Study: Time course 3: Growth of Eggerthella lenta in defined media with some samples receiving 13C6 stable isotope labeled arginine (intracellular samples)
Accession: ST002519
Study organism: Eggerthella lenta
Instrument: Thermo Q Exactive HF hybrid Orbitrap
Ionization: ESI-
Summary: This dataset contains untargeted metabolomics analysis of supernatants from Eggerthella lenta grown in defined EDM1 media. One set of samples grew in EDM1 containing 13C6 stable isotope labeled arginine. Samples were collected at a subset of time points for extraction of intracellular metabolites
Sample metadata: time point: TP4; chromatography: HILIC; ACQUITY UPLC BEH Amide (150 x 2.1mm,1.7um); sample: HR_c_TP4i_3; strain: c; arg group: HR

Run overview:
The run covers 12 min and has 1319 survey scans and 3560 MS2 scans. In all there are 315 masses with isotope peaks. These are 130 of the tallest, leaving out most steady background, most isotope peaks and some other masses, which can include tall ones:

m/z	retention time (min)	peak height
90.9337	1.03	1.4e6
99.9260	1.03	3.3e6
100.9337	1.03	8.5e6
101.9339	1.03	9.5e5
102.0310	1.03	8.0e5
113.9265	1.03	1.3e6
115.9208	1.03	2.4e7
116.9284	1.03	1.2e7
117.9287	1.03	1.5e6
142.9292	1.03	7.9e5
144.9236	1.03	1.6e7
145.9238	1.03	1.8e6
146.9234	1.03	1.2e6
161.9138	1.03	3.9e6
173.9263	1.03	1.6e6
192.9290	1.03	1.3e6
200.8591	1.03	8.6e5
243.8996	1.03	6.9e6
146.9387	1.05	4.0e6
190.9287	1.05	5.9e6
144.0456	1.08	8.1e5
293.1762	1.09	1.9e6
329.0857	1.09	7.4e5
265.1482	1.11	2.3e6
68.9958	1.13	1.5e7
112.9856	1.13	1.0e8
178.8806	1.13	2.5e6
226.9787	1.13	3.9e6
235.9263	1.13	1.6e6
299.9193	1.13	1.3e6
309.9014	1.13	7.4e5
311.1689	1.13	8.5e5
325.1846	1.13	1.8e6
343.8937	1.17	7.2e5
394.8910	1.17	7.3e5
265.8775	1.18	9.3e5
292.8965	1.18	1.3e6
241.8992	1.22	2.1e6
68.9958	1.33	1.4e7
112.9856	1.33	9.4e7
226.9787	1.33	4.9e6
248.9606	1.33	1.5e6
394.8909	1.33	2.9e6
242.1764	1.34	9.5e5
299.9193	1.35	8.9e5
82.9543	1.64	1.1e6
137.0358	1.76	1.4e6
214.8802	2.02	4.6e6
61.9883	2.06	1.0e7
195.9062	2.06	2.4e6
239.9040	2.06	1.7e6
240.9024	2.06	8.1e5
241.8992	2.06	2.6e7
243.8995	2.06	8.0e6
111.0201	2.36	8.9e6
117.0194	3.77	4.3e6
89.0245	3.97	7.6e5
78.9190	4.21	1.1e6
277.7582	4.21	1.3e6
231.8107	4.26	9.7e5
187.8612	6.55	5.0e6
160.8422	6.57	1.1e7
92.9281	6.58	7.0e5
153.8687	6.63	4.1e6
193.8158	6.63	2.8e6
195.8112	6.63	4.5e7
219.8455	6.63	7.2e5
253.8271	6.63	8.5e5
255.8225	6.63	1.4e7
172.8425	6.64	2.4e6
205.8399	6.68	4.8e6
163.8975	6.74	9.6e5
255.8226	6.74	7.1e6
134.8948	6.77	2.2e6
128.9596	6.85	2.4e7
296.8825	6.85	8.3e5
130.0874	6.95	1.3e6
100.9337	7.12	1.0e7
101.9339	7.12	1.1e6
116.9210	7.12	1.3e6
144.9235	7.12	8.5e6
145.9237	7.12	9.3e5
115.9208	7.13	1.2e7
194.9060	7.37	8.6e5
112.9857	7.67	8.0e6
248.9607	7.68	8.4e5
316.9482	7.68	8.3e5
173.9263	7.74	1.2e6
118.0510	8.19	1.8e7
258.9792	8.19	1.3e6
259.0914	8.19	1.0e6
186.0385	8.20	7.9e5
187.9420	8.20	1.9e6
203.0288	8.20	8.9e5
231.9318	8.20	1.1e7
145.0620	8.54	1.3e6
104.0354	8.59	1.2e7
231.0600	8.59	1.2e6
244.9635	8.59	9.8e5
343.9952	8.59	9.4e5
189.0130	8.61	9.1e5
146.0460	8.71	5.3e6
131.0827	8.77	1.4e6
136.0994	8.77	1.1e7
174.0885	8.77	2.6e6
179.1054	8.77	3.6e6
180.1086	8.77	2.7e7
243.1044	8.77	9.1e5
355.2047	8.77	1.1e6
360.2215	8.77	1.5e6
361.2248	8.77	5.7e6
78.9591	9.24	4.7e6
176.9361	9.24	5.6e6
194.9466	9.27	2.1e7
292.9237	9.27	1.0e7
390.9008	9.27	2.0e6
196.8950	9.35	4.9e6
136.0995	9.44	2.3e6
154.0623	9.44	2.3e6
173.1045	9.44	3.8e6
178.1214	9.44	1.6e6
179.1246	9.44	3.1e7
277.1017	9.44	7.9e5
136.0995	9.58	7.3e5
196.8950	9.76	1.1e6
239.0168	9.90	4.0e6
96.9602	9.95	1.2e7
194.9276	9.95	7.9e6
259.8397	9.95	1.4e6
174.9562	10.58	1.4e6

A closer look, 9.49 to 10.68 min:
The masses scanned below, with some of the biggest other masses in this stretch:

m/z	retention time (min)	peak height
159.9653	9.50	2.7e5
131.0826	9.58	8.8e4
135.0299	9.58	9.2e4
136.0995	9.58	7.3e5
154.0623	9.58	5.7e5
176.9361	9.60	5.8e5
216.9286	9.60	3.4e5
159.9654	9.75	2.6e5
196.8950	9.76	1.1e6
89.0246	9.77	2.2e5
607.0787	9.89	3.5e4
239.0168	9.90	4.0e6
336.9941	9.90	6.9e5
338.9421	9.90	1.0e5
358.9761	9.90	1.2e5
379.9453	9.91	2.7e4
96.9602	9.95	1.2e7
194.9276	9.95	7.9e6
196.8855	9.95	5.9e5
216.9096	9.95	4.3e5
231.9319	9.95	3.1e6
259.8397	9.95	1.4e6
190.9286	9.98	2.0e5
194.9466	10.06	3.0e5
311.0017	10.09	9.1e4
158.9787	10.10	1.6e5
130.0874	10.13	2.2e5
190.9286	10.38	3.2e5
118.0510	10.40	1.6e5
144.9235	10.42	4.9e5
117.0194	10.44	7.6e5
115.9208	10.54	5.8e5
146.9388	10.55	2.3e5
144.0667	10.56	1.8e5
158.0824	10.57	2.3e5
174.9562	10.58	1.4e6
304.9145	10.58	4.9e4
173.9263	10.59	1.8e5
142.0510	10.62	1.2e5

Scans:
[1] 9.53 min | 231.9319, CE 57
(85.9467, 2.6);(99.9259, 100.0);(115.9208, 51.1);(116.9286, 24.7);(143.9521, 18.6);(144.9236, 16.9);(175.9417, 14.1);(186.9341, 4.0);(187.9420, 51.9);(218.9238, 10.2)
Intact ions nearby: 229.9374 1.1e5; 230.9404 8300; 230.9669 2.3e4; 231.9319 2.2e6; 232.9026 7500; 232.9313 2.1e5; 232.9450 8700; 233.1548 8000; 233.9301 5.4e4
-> Reads as inorganic or metal-containing ion. Confidence 0.80.

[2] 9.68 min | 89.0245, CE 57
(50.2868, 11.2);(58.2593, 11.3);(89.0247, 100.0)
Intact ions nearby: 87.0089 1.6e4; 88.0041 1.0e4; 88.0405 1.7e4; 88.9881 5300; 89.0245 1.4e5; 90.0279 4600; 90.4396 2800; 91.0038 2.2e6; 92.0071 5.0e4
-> Tentative composition C3H5O3-. A better scan would help confirm this.

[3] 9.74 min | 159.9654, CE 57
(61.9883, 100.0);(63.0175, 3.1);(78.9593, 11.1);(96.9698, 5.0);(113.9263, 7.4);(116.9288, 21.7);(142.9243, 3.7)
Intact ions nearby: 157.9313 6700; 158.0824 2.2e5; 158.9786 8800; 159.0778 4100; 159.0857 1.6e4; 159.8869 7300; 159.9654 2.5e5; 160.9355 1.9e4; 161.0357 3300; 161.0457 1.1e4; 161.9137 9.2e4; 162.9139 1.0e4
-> Probably not a sample metabolite as such: salt cluster ion, H3NO7P-. Confidence 0.97.

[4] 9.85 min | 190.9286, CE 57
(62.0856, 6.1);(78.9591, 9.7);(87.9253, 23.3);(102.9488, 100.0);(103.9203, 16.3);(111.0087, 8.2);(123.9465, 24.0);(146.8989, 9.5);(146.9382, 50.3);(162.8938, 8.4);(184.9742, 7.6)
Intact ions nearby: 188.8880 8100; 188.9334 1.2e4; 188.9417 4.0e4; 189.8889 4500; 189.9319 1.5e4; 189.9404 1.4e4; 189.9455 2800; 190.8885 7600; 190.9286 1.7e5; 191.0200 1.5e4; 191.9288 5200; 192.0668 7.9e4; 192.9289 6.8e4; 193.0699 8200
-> Reads as inorganic or metal-containing ion. Confidence 0.80.

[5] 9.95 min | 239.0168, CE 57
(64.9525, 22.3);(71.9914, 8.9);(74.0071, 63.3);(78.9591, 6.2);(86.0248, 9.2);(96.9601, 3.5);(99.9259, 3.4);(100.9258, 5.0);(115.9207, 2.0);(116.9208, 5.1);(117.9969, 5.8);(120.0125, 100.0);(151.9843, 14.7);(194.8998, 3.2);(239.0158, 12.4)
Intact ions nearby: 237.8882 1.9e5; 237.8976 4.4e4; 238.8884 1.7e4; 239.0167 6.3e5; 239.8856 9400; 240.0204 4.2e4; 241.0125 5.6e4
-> Cystine, C6H12N2O4S2, [M-H]-, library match (level 2). SMILES NC(CSSCC(N)C(=O)O)C(=O)O. Class: Organic acids and derivatives / Carboxylic acids and derivatives.
Annotated peaks:
  239.0158 C6H11N2O4S2- (precursor)
  151.9843 C3H6NO2S2-
  120.0125 C3H6NO2S-
  117.9969 C3H4NO2S-
  86.0248 C3H4NO2-
  74.0071 C2H4NS-
  71.9914 C2H2NS-
  64.9525 HS2-

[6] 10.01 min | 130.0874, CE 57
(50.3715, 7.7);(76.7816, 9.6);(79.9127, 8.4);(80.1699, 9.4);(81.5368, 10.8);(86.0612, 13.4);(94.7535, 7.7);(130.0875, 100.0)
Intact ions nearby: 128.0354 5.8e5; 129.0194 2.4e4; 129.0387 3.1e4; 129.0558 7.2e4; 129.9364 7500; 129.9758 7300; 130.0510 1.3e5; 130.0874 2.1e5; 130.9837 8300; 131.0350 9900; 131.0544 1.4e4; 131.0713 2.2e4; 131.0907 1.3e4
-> The ion is C6H12NO2-. A better scan would help confirm this.

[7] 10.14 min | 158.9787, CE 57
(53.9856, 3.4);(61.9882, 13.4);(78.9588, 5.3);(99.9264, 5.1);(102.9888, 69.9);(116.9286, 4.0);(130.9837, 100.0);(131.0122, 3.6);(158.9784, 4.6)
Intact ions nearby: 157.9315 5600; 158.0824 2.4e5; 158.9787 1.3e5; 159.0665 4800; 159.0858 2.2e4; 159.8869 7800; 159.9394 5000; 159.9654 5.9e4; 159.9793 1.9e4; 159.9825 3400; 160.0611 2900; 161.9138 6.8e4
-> Probably not a sample metabolite as such: magnesium adduct ion, MgC3H3O6-. Confidence 0.68.

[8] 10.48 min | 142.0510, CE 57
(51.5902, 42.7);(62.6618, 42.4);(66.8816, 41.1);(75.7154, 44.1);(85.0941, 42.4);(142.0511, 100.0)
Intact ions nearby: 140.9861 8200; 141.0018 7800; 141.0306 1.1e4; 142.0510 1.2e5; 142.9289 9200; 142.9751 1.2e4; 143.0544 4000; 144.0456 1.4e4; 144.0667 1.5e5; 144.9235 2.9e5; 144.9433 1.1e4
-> Tentative composition C6H8NO3-. A better scan would help confirm this. Much of the strong signal is not assigned to this ion.

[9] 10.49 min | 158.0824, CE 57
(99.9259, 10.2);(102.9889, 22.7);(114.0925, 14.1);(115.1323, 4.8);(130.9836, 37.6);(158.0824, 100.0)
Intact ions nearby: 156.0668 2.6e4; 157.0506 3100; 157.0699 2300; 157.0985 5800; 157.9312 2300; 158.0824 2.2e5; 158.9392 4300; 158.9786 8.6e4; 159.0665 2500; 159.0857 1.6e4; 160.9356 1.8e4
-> Ion C7H12NO3-, likely [M-H]- of C7H13NO3; structure open.

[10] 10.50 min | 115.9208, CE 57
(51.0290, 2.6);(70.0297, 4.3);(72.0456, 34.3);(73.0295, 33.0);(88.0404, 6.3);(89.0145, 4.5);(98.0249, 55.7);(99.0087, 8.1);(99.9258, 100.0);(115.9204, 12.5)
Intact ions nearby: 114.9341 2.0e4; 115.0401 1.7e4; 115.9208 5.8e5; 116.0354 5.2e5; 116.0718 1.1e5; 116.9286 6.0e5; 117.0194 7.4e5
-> Formula: undetermined. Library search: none. The spectrum may be mixed.

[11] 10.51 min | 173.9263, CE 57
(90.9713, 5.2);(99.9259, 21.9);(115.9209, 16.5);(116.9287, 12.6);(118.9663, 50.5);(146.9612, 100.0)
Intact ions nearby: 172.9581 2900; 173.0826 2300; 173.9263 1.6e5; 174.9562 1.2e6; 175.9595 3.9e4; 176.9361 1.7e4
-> Reads as inorganic or metal-containing ion. Confidence 0.80.

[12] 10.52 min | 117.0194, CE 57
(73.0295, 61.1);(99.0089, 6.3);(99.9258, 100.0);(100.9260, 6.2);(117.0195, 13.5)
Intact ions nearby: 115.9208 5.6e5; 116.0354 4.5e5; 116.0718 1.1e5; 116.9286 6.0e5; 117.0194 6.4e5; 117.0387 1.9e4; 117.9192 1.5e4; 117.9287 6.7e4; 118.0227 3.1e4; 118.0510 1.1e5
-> [M-H]- of C4H6O4, probably Succinic acid, O=C(O)CCC(=O)O. The spectrum may be mixed.

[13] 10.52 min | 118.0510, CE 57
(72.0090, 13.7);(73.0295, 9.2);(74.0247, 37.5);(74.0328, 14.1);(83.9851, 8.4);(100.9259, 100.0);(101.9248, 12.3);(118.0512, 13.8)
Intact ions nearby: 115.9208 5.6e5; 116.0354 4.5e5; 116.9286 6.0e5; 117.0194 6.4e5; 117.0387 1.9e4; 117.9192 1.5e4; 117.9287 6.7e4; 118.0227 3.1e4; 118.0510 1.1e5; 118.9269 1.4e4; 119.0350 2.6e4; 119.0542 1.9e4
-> Formula: undetermined. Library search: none. The spectrum may be mixed.

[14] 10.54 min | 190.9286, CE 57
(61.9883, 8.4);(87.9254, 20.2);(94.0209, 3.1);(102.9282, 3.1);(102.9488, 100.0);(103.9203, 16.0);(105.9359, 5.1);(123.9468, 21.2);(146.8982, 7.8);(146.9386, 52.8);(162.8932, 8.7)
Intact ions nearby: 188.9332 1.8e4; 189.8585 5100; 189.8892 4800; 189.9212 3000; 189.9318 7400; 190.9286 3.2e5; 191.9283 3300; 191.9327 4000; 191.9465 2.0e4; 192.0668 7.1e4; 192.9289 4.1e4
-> Reads as inorganic or metal-containing ion. Confidence 0.80.

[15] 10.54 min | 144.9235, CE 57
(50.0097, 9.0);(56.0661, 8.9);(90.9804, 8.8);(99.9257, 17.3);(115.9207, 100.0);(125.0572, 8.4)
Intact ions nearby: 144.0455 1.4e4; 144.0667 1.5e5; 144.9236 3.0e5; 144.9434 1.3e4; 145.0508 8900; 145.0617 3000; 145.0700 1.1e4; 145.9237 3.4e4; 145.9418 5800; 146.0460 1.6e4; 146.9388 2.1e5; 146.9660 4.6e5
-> Reads as inorganic or metal-containing ion. A better scan would help confirm this. Confidence 0.78.

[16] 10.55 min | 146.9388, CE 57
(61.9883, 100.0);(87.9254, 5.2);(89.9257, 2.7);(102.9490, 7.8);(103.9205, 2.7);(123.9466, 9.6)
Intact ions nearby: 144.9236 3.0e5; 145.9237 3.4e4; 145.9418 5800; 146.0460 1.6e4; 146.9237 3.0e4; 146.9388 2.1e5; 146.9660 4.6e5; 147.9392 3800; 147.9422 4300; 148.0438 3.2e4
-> Reads as inorganic or metal-containing ion. Confidence 0.80. The spectrum may be mixed.

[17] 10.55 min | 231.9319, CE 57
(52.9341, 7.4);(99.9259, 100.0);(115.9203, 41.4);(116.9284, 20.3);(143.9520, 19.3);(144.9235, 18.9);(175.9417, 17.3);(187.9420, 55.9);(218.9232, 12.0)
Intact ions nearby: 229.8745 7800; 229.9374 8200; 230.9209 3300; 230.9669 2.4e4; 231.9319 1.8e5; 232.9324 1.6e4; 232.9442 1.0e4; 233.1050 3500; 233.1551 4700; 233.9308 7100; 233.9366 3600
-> Reads as inorganic or metal-containing ion. Confidence 0.80.

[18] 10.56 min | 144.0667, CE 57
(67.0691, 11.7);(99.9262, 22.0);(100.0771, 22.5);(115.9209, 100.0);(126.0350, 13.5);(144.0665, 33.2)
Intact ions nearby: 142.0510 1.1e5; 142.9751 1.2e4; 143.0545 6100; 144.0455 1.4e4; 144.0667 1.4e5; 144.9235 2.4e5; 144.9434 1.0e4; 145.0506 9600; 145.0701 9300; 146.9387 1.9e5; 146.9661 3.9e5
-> Tentative composition C6H10NO3-. Much of the strong signal is not assigned to this ion.

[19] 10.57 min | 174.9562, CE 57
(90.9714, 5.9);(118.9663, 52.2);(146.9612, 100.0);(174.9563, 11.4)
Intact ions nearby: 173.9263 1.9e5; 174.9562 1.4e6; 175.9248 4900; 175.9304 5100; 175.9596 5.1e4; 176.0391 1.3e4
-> Probably not a sample metabolite as such: calcium adduct ion, CaC3H3O6-. Confidence 0.89.

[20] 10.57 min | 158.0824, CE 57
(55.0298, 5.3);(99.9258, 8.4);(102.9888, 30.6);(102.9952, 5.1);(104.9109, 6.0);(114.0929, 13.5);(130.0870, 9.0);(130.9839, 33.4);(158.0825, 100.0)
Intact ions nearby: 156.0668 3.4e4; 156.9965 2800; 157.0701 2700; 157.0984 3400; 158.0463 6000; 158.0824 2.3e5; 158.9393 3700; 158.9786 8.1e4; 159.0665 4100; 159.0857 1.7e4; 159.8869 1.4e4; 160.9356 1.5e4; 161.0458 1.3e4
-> Ion C7H12NO3-, likely [M-H]- of C7H13NO3; structure open.

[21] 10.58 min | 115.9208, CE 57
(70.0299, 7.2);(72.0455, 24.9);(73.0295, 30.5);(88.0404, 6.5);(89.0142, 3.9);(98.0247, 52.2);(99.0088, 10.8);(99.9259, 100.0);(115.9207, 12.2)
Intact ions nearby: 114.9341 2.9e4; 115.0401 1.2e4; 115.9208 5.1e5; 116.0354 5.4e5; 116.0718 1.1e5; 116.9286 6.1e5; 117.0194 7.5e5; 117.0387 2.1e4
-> Formula: undetermined. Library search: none. The spectrum may be mixed.

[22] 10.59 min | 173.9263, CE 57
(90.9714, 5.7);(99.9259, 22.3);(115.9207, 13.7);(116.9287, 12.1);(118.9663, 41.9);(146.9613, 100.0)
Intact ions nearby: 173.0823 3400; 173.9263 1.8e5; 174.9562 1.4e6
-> Reads as inorganic or metal-containing ion. Confidence 0.80.

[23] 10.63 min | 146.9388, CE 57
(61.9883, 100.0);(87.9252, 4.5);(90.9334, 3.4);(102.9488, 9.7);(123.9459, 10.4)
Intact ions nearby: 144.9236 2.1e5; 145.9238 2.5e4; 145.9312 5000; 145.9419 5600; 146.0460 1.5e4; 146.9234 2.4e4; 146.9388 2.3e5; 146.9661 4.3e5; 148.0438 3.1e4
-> Reads as inorganic or metal-containing ion. Confidence 0.80. The spectrum may be mixed.

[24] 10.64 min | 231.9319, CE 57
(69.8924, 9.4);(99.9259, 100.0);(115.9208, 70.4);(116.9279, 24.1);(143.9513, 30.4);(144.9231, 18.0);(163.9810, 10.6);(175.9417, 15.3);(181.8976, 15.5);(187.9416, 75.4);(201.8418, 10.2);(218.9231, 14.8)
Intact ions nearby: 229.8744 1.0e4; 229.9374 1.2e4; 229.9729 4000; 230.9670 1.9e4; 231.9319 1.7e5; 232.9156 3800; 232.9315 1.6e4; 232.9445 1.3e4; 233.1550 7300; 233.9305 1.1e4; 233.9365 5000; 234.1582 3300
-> Reads as inorganic or metal-containing ion. Confidence 0.80.

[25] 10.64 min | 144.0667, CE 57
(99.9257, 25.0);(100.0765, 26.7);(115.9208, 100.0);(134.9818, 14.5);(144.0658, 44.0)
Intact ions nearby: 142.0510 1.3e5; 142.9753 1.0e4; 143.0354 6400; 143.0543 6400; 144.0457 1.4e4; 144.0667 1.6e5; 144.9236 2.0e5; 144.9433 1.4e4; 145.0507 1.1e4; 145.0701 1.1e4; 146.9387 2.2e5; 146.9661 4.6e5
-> Tentative composition C6H10NO3-. Much of the strong signal is not assigned to this ion.

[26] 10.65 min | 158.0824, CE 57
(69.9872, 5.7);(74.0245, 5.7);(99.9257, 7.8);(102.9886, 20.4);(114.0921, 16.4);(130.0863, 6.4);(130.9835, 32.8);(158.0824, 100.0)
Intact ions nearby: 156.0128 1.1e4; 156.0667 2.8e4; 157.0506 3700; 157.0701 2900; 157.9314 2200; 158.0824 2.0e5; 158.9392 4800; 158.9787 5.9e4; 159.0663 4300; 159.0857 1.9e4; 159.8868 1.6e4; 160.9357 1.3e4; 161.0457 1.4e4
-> Ion C7H12NO3-, likely [M-H]- of C7H13NO3; structure open.

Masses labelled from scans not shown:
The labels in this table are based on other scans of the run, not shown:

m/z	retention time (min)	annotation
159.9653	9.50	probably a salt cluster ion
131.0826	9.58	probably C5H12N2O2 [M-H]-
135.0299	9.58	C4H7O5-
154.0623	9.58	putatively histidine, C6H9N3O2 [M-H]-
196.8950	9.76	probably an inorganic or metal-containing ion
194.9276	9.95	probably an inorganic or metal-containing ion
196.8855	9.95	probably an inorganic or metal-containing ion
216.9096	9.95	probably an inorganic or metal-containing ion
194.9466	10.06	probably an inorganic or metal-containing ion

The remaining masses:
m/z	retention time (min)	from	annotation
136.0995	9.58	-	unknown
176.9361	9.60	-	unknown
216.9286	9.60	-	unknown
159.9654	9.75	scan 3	probably a salt cluster ion
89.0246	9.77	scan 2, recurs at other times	tentatively C3H5O3- (perhaps background, or a peak's tail)
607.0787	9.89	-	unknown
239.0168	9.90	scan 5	putatively Cystine, C6H12N2O4S2 [M-H]-
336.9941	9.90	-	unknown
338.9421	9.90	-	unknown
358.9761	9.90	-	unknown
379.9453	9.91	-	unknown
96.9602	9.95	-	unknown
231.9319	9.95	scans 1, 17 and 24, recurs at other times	probably an inorganic or metal-containing ion (perhaps background, or a peak's tail)
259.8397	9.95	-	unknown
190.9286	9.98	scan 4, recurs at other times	probably an inorganic or metal-containing ion (perhaps background, or a peak's tail)
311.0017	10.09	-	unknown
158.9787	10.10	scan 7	probably a magnesium adduct ion
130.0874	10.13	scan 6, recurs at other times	probably C6H12NO2- (perhaps background, or a peak's tail)
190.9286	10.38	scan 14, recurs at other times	probably an inorganic or metal-containing ion (perhaps background, or a peak's tail)
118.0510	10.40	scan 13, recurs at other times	unknown (perhaps background, or a peak's tail)
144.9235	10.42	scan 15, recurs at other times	probably an inorganic or metal-containing ion (perhaps background, or a peak's tail)
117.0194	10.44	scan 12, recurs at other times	likely Succinic acid, C4H6O4 [M-H]- (the spectrum may be mixed) (perhaps background, or a peak's tail)
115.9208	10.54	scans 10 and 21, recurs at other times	unknown (perhaps background, or a peak's tail)
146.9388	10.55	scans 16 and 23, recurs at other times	probably an inorganic or metal-containing ion (perhaps background, or a peak's tail)
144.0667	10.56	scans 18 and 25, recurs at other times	tentatively C6H10NO3- (the spectrum may be mixed) (perhaps background, or a peak's tail)
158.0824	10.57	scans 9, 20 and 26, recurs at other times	probably C7H13NO3 [M-H]- (perhaps background, or a peak's tail)
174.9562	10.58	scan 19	probably a calcium adduct ion
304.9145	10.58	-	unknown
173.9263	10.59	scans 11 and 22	probably an inorganic or metal-containing ion
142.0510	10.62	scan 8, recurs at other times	tentatively C6H8NO3- (the spectrum may be mixed) (perhaps background, or a peak's tail)